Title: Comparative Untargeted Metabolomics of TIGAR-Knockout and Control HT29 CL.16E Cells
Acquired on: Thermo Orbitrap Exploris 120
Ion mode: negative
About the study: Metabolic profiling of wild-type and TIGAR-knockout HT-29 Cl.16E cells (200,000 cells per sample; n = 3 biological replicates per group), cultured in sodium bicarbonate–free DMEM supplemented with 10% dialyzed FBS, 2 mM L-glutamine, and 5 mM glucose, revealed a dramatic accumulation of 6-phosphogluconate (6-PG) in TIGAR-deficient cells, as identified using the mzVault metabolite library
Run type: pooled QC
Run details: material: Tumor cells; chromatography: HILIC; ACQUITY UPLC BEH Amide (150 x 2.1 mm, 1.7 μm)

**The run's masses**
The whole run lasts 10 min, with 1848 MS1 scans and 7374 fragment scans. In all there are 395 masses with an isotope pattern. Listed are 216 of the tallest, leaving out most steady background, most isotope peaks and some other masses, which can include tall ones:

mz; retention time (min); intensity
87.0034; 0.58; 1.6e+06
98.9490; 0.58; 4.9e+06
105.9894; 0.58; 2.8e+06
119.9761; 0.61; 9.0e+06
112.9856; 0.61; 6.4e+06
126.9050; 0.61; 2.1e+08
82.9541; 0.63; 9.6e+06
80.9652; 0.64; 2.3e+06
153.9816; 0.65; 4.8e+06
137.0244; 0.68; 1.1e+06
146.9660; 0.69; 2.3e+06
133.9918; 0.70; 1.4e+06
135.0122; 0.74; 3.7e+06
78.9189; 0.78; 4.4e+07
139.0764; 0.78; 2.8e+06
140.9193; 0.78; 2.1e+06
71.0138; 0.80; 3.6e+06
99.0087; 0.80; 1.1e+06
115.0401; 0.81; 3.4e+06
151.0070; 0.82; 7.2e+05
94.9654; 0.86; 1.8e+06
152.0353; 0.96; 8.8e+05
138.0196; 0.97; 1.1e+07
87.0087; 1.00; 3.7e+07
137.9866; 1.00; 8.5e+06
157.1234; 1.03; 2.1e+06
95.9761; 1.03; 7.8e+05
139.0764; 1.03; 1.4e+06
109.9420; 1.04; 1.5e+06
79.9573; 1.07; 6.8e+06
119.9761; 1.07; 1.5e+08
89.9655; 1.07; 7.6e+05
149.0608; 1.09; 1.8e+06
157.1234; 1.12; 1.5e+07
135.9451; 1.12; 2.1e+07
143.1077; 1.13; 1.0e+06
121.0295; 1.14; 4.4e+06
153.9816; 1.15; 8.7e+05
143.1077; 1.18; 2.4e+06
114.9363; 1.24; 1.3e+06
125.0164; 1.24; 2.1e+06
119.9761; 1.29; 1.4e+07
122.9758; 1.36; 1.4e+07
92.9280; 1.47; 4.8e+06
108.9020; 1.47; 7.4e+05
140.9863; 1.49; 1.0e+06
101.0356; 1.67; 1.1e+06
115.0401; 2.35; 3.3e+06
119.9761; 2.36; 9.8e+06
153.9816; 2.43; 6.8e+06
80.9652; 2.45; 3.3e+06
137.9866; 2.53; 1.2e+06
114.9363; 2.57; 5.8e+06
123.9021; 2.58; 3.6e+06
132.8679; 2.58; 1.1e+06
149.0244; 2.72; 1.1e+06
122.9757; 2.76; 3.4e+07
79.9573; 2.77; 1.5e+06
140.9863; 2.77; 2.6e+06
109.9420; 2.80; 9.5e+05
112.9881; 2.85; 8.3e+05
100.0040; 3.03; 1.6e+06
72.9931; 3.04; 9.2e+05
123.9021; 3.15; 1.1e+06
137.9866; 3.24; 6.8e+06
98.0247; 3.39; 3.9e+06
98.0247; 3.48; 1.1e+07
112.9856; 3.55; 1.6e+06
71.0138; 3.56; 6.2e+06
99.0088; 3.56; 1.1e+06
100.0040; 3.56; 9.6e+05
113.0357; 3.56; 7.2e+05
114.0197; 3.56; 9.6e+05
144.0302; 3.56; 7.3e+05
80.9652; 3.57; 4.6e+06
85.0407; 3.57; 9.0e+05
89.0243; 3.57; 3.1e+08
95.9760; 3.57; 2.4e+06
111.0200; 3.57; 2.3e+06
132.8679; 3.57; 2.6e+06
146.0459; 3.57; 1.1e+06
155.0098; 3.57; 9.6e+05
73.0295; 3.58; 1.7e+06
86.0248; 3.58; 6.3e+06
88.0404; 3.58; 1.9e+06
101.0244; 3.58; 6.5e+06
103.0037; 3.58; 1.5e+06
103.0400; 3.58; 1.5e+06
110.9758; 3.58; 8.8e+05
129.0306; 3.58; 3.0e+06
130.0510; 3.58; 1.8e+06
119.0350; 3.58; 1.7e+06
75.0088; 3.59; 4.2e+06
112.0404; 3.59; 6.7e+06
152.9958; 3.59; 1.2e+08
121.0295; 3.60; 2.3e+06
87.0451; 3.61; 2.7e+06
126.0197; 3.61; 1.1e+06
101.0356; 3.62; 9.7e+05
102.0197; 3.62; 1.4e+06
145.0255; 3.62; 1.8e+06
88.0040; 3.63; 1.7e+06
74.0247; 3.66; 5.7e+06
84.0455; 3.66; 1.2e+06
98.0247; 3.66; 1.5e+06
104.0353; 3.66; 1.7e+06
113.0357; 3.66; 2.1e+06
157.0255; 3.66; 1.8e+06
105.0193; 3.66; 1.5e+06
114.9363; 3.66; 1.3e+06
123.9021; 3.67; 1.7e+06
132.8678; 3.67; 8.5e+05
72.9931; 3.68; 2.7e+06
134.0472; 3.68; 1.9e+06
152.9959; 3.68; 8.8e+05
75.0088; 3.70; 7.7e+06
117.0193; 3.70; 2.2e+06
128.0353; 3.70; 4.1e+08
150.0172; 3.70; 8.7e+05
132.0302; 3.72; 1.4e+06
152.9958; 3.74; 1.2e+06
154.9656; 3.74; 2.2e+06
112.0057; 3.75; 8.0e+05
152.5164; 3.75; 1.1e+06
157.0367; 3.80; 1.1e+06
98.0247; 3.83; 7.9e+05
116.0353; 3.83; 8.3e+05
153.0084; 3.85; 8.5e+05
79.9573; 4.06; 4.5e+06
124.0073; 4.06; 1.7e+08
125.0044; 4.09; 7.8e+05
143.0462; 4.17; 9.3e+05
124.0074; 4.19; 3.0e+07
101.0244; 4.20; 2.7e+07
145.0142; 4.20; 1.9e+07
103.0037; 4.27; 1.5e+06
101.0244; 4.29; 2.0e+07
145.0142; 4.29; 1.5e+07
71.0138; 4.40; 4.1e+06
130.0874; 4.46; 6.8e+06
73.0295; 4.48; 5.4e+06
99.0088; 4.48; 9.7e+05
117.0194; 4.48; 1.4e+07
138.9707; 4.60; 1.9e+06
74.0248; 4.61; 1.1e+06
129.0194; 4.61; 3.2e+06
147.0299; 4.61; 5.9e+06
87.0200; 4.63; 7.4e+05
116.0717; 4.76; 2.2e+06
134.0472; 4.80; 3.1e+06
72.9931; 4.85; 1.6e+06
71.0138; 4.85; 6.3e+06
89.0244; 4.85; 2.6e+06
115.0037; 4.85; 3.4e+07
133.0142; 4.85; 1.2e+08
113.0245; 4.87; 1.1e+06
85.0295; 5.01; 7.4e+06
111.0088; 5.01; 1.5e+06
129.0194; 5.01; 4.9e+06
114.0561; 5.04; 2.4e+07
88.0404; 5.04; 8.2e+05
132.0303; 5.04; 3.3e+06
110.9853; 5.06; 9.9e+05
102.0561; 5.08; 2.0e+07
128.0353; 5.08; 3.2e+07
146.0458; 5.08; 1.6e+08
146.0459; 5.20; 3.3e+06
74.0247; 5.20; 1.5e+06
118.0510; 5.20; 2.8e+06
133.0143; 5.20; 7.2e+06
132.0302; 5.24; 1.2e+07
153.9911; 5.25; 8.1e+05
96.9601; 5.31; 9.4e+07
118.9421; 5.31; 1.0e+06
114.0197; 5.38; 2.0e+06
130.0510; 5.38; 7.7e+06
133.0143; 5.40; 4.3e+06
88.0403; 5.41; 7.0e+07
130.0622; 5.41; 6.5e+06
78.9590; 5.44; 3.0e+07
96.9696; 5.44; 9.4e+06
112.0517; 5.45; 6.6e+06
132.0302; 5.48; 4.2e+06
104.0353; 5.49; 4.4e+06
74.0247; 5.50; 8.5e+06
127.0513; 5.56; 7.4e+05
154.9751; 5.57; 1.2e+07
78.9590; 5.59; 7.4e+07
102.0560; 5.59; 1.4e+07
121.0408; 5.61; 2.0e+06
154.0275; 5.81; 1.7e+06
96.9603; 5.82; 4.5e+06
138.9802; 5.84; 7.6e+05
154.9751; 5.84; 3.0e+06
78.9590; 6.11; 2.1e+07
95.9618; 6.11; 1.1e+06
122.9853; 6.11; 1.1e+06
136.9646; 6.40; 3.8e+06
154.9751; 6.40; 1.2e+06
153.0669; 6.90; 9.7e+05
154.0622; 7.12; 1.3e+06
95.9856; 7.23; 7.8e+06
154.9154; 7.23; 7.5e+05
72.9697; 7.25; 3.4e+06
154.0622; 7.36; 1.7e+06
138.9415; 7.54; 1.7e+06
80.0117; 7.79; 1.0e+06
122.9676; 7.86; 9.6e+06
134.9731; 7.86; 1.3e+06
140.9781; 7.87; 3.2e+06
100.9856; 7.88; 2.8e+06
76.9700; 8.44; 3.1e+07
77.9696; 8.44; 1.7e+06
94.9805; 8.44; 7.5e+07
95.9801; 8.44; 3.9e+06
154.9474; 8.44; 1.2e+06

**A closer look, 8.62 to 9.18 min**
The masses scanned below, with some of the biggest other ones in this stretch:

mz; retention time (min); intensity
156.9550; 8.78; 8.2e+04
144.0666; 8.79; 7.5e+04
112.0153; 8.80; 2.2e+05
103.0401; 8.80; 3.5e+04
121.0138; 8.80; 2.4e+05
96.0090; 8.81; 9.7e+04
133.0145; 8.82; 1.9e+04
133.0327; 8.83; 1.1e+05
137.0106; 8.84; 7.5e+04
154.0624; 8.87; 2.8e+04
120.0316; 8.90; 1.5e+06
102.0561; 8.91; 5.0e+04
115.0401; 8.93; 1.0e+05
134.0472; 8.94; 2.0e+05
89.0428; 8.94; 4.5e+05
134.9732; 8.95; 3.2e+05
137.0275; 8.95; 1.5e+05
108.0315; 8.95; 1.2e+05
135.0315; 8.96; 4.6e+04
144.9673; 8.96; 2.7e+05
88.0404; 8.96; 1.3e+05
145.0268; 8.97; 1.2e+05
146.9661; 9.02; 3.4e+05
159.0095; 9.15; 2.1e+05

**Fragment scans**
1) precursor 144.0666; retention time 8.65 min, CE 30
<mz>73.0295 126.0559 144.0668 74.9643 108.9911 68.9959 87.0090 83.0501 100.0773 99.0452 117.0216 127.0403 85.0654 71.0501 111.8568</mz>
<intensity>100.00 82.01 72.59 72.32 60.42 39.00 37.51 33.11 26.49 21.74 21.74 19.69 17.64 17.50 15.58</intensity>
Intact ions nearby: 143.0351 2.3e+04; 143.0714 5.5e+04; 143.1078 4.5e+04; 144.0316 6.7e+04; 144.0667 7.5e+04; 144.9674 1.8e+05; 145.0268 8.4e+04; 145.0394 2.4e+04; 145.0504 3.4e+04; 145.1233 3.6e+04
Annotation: Ion C6H10NO3-, likely [M-H]- of C6H11NO3; structure open. (p = 0.88) The spectrum may be mixed.
Structure candidates for C6H11NO3 [M-H]-, most likely first:
- Allysine, NC(CCCC=O)C(=O)O, p=0.15
- 3-amino-2-methyl-4-oxopentanoic acid, CC(=O)C(N)C(C)C(=O)O, p=0.08
- 5-oxo-norleucine, CC(=O)CCC(N)C(=O)O, p=0.06
- 5-amino-4-oxohexanoic acid, CC(N)C(=O)CCC(=O)O, p=0.03
- not listed, p=0.68
Annotated peaks:
- 144.0668 = C6H10NO3- (precursor)
- 127.0403 = C6H7O3- loss of NH3
- 126.0559 = C6H8NO2- loss of H2O
- 100.0773 = C5H10NO- loss of CO2
- 99.0452 = C5H7O2- loss of CH3NO
- 87.0090 = C3H3O3- loss of C3H7N
- 85.0654 = C5H9O- loss of CHNO2
- 83.0501 = C5H7O- loss of CH3NO2
- 73.0295 = C3H5O2- loss of C3H5NO
- 71.0501 = C4H7O- loss of C2H3NO2

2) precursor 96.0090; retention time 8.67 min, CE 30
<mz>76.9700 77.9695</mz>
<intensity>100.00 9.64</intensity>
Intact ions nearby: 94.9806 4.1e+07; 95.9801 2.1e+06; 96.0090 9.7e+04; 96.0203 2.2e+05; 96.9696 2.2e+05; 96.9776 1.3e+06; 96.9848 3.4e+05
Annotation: Tentative composition C4H2NO2-. Much of the strong signal is not assigned to this ion. The spectrum may be mixed.

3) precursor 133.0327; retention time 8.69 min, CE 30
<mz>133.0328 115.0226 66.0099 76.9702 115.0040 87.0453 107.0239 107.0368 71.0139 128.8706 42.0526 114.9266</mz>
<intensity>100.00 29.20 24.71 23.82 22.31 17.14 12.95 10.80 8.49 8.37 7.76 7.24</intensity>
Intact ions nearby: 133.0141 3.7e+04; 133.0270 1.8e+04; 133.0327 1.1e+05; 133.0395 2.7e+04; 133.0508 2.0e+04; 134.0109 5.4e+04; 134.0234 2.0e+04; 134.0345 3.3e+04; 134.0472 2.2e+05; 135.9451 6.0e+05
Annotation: The ion at 66.0099 would be the monomer if this is a proton-bound dimer. Precursor loses H2O to 115.0226, C4H8 to 76.9702. Small ions: 87.0453 C4H7O2-, 71.0139 C3H3O2-. Formula: undetermined. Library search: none. The spectrum may be mixed.

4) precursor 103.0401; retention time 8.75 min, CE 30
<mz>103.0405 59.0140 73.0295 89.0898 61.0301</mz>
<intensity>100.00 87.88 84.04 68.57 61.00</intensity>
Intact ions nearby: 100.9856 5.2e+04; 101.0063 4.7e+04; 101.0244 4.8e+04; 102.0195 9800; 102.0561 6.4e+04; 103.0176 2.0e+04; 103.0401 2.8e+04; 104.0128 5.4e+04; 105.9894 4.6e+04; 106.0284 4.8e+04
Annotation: The ion is C4H7O3-. (p = 0.99).
Annotated peaks:
- 103.0405 = C4H7O3- (precursor)
- 73.0295 = C3H5O2- loss of CH2O
- 61.0301 = C2H5O2- loss of C2H2O
- 59.0140 = C2H3O2- loss of C2H4O

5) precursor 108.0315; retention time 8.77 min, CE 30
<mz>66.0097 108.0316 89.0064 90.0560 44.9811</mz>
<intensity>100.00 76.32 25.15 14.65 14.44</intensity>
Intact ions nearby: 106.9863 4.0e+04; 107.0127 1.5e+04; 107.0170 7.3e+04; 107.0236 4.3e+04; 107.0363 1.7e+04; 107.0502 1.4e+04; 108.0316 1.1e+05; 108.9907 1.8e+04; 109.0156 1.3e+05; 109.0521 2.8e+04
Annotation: Ion C3H2N5-, likely [M-H]- of C3H3N5; structure open. (p = 0.89)

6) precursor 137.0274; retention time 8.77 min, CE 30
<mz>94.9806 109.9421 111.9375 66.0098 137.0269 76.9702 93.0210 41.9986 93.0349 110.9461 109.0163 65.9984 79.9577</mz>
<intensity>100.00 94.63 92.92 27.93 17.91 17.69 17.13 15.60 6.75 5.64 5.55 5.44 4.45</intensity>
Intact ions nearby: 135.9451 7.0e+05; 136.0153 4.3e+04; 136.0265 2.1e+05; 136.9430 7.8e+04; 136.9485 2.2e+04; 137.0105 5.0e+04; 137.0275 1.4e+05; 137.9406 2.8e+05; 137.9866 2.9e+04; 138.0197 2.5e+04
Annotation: Likely inorganic or metal-containing ion. (p = 0.80) The spectrum may be mixed.

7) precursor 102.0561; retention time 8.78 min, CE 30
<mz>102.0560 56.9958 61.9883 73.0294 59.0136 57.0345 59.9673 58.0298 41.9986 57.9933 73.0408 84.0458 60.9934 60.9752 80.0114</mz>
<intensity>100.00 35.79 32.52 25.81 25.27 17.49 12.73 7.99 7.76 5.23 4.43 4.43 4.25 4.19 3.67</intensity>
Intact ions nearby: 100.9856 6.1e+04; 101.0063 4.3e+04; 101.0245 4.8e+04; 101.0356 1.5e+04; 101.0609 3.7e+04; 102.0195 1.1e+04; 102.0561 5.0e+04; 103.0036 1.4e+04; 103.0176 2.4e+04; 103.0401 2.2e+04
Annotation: The ion is C4H8NO2-.

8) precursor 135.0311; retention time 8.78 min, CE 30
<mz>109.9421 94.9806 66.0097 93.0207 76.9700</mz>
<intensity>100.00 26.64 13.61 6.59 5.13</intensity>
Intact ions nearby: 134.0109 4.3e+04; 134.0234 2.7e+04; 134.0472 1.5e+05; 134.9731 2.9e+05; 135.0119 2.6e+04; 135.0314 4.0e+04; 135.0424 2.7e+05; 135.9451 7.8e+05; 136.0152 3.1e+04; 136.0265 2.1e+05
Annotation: Tentative composition C5H3N4O-. Much of the strong signal is not assigned to this ion. The spectrum may be mixed.

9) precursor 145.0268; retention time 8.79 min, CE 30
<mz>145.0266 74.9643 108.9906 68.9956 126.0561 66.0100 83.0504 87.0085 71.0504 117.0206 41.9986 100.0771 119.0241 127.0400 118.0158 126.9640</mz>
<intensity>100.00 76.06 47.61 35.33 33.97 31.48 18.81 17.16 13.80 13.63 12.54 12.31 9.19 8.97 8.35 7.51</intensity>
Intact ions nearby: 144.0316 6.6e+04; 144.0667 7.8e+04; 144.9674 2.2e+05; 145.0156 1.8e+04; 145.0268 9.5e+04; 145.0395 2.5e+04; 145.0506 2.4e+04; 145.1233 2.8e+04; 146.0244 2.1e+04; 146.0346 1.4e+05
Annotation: Small ions: 87.0085 C3H3O3-. Formula: undetermined. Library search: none. The spectrum may be mixed.

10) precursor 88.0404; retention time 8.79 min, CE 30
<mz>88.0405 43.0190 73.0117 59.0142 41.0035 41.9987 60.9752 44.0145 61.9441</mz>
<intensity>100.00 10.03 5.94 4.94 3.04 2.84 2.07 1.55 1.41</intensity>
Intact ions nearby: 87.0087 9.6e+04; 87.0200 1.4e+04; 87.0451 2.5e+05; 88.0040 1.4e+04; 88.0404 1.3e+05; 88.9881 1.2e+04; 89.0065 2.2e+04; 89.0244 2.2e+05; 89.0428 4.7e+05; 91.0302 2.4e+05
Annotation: Precursor loses CH3NO to 43.0190, C2H6O to 41.9987. Small ions: 59.0142 C2H3O2-, 43.0190 C2H3O-, 41.0035 C2HO-. Formula: undetermined. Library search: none.

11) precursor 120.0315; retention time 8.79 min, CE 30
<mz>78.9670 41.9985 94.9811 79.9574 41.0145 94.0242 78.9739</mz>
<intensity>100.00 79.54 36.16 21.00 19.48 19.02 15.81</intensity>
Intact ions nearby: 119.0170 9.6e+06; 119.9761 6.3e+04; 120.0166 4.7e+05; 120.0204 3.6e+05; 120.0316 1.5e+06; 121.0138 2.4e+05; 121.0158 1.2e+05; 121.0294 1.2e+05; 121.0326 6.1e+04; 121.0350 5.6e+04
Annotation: The ion is C4H2N5-. A better scan would help confirm this. Much of the strong signal is not assigned to this ion.

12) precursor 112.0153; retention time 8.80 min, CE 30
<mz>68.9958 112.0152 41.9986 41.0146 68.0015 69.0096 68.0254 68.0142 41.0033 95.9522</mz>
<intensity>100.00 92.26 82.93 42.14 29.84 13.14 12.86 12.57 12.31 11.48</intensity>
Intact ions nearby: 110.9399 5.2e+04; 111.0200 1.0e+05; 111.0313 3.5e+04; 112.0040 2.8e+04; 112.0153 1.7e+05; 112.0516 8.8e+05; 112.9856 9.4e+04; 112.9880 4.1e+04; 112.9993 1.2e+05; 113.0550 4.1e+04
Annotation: Ion C3H2N3O2-, likely [M-H]- of C3H3N3O2; structure open. (p = 0.87) The spectrum may be mixed.
Structure candidates for C3H3N3O2 [M-H]-, most likely first:
- 2-amino-1H-imidazole-4,5-dione, NC1=NC(=O)C(=O)N1, p=0.18
- 1H-1,3,5-triazine-2,4-dione, O=c1nc[nH]c(=O)[nH]1, p=0.10
- 2H-1,2,4-triazine-3,5-dione, O=c1cn[nH]c(=O)[nH]1, p=0.06
- not listed, p=0.66
Annotated peaks:
- 112.0152 = C3H2N3O2- (precursor)
- 69.0096 = C2HN2O- loss of HNCO
- 68.0015 = C2N2O-•
- 41.9986 = CNO- loss of C2H2N2O
- 41.0033 = C2HO- loss of CHN3O

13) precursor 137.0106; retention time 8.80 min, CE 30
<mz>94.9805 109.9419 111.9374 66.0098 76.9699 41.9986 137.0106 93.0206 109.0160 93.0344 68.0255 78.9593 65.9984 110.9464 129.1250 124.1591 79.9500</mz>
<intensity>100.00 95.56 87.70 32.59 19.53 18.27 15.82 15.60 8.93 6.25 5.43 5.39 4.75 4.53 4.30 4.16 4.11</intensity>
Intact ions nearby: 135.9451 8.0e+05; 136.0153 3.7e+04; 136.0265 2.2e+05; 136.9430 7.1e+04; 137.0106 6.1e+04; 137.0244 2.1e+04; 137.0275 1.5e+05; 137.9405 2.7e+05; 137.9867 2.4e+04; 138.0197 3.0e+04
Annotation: Formula: undetermined. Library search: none. The spectrum may be mixed.

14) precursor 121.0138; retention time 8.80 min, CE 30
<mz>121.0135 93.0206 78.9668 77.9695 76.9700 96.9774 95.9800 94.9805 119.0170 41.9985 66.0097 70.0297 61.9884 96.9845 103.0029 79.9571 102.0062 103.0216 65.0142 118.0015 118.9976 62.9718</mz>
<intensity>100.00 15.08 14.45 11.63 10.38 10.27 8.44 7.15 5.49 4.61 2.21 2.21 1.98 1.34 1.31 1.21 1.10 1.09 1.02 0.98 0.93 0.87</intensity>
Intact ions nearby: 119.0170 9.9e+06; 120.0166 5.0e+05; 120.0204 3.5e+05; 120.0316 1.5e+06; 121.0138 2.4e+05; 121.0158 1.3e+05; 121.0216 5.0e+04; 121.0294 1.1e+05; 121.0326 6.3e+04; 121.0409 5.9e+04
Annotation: Precursor loses C3H6 to 78.9668. Small ions: 70.0297 C3H4NO-. Formula: undetermined. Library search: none. The spectrum may be mixed.

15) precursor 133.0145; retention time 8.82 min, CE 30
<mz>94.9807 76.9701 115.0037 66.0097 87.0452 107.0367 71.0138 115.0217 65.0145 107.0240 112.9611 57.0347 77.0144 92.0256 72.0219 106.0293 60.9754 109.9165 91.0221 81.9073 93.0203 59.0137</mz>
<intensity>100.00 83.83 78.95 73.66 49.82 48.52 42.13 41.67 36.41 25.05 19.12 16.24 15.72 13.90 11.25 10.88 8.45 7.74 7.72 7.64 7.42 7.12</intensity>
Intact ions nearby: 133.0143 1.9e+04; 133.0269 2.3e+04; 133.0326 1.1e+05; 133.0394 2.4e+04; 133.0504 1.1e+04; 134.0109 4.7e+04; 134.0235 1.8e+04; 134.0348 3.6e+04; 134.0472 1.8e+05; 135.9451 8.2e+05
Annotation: The ion is C4H5O5-. The spectrum may be mixed.

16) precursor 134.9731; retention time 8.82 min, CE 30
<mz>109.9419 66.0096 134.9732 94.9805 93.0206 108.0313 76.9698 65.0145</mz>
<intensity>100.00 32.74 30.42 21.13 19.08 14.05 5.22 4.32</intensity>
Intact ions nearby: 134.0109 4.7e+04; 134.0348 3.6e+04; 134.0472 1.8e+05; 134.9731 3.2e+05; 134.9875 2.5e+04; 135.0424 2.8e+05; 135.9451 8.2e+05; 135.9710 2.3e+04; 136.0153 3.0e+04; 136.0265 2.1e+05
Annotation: Likely inorganic or metal-containing ion. A better scan would help confirm this. (p = 0.78) The spectrum may be mixed.

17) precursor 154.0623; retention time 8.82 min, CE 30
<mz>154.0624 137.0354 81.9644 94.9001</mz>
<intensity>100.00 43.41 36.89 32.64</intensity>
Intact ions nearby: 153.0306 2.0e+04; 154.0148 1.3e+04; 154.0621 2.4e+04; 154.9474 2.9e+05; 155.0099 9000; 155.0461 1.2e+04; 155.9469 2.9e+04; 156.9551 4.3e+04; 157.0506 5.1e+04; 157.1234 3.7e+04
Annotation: The ion is C6H8N3O2-.

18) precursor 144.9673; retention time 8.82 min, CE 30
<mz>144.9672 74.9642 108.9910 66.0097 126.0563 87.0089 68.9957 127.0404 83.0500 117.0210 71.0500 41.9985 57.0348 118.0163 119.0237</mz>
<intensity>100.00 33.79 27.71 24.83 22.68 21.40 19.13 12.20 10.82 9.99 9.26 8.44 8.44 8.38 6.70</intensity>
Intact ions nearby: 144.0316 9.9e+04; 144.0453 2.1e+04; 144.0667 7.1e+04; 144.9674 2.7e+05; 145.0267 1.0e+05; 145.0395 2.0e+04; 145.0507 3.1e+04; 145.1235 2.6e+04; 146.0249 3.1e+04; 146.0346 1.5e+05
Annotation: Ion C3HClF3O-, likely [M-H]- of C3H2ClF3O; structure open.

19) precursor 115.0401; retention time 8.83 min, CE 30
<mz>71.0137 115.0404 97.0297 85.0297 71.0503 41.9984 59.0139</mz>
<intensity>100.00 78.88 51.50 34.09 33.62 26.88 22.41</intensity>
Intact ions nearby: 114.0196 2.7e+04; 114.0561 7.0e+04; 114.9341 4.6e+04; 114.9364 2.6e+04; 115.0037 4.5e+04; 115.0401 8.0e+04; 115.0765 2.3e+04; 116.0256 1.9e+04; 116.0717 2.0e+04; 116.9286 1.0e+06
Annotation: Ion C5H7O3-, likely [M-H]- of C5H8O3; structure open. (p = 0.94).
Annotated peaks:
- 115.0404 = C5H7O3- (precursor)
- 97.0297 = C5H5O2- loss of H2O
- 85.0297 = C4H5O2- loss of CH2O
- 71.0503 = C4H7O- loss of CO2
- 71.0137 = C3H3O2- loss of C2H4O
- 59.0139 = C2H3O2- loss of C3H4O

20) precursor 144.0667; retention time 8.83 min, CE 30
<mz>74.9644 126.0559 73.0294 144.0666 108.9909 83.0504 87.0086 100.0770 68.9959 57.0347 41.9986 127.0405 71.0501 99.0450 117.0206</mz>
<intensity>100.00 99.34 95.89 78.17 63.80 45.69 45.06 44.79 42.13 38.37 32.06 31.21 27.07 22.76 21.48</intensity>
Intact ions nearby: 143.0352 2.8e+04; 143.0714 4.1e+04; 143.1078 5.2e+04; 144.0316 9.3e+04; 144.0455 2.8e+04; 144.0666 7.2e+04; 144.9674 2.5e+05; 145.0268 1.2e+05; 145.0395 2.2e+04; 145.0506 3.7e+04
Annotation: Ion C6H10NO3-, likely [M-H]- of C6H11NO3; structure open. (p = 0.89) The spectrum may be mixed.
Structure candidates for C6H11NO3 [M-H]-, most likely first:
- Allysine, NC(CCCC=O)C(=O)O, p=0.15
- 3-amino-2-methyl-4-oxopentanoic acid, CC(=O)C(N)C(C)C(=O)O, p=0.08
- 5-oxo-norleucine, CC(=O)CCC(N)C(=O)O, p=0.06
- 5-amino-4-oxohexanoic acid, CC(N)C(=O)CCC(=O)O, p=0.03
- not listed, p=0.68
Annotated peaks:
- 144.0666 = C6H10NO3- (precursor)
- 127.0405 = C6H7O3- loss of NH3
- 126.0559 = C6H8NO2- loss of H2O
- 100.0770 = C5H10NO- loss of CO2
- 99.0450 = C5H7O2- loss of CH3NO
- 87.0086 = C3H3O3- loss of C3H7N
- 83.0504 = C5H7O- loss of CH3NO2
- 73.0294 = C3H5O2- loss of C3H5NO
- 71.0501 = C4H7O- loss of C2H3NO2
- 57.0347 = C3H5O- loss of C3H5NO2
- 41.9986 = CNO-

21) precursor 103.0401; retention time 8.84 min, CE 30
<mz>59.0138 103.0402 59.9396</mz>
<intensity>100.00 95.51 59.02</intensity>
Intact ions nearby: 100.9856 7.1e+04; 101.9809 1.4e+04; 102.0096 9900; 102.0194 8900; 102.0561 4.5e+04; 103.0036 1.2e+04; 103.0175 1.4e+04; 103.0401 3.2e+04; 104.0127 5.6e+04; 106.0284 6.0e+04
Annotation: The ion is C4H7O3-. A better scan would help confirm this. (p = 0.98).
Annotated peaks:
- 103.0402 = C4H7O3- (precursor)
- 59.0138 = C2H3O2- loss of C2H4O

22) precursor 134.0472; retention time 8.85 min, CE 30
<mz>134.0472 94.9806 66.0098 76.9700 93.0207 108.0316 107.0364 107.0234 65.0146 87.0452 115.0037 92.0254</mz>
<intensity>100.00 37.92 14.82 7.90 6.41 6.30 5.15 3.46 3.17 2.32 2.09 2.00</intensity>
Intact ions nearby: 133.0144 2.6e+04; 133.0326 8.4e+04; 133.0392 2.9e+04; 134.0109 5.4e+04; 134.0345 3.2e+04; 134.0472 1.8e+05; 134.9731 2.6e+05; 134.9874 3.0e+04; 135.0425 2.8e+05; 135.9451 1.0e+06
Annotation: The ion is C5H4N5-.

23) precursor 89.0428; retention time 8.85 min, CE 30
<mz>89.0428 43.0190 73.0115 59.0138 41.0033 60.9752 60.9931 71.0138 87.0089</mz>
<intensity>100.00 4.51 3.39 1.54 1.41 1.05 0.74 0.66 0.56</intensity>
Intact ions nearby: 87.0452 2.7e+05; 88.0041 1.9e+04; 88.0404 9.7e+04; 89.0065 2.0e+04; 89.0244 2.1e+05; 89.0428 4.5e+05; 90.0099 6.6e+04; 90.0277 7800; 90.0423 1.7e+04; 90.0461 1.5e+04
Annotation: Tentative composition C4H9S-.

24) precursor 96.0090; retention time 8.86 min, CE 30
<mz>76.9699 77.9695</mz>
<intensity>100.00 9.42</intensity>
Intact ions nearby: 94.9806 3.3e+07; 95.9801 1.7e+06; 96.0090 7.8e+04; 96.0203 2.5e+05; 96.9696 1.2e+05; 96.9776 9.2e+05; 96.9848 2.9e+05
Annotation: Tentative composition C4H2NO2-. Much of the strong signal is not assigned to this ion. The spectrum may be mixed.

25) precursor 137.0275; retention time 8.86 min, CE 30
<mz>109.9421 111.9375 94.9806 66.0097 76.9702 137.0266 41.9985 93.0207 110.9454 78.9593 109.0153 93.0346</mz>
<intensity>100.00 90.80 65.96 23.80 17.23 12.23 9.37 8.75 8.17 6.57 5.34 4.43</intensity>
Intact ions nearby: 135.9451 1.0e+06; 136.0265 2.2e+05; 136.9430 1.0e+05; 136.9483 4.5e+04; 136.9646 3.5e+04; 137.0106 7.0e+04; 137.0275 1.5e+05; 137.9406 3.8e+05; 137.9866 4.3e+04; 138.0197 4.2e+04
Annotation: Likely inorganic or metal-containing ion. (p = 0.80) The spectrum may be mixed.

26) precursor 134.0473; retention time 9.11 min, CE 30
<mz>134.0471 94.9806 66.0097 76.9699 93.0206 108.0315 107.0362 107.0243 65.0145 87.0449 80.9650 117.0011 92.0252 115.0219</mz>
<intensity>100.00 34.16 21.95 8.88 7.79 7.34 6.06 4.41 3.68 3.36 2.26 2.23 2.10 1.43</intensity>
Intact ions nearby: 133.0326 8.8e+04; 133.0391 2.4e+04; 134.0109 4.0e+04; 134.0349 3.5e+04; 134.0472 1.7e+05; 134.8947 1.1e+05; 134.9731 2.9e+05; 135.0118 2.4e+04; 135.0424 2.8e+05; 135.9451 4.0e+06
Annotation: The ion is C5H4N5-. (p = 1.00).
Annotated peaks:
- 134.0471 = C5H4N5- (precursor)
- 107.0362 = C4H3N4- loss of HCN
- 92.0252 = C4H2N3- loss of CH2N2
- 65.0145 = C3HN2- loss of C2H3N3

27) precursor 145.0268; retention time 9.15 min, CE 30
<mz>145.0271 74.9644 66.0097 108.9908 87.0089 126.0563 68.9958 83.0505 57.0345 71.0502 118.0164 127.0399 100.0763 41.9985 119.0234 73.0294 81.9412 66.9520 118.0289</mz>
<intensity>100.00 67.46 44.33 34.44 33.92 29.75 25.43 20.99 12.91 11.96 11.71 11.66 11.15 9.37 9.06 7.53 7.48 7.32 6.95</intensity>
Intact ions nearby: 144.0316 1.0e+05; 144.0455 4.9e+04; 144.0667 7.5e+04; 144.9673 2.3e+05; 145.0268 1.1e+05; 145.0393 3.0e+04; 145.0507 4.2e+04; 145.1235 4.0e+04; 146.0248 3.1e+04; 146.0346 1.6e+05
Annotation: Small ions: 87.0089 C3H3O3-, 73.0294 C3H5O2-, 57.0345 C3H5O-. Formula: undetermined. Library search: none. The spectrum may be mixed.

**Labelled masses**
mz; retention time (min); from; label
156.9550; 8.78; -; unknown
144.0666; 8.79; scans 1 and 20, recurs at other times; probably C6H11NO3 [M-H]- (the spectrum may be mixed) (perhaps background, or a peak's tail)
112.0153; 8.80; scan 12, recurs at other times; probably C3H3N3O2 [M-H]- (the spectrum may be mixed) (perhaps background, or a peak's tail)
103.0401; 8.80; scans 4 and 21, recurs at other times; C4H7O3- (perhaps background, or a peak's tail)
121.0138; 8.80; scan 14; unknown
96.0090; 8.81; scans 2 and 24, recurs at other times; tentatively C4H2NO2- (the spectrum may be mixed) (perhaps background, or a peak's tail)
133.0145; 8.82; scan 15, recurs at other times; probably C4H5O5- (the spectrum may be mixed) (perhaps background, or a peak's tail)
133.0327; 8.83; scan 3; unknown
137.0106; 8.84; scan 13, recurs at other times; unknown (perhaps background, or a peak's tail)
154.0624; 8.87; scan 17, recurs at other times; probably C6H8N3O2- (perhaps background, or a peak's tail)
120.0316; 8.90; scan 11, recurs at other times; probably C4H2N5- (the spectrum may be mixed) (perhaps background, or a peak's tail)
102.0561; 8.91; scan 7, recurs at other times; probably C4H8NO2- (perhaps background, or a peak's tail)
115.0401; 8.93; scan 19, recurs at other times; probably C5H8O3 [M-H]- (perhaps background, or a peak's tail)
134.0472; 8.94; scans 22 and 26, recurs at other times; probably C5H4N5- (perhaps background, or a peak's tail)
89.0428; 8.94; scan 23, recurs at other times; tentatively C4H9S- (perhaps background, or a peak's tail)
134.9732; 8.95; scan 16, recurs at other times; probably an inorganic or metal-containing ion (perhaps background, or a peak's tail)
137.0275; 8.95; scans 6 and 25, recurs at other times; probably an inorganic or metal-containing ion (perhaps background, or a peak's tail)
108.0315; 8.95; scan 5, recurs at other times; probably C3H3N5 [M-H]- (perhaps background, or a peak's tail)
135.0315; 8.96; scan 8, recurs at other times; tentatively C5H3N4O- (the spectrum may be mixed) (perhaps background, or a peak's tail)
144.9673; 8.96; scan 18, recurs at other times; probably C3H2ClF3O [M-H]- (perhaps background, or a peak's tail)
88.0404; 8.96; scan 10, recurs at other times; unknown (perhaps background, or a peak's tail)
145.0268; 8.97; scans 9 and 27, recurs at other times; unknown (perhaps background, or a peak's tail)
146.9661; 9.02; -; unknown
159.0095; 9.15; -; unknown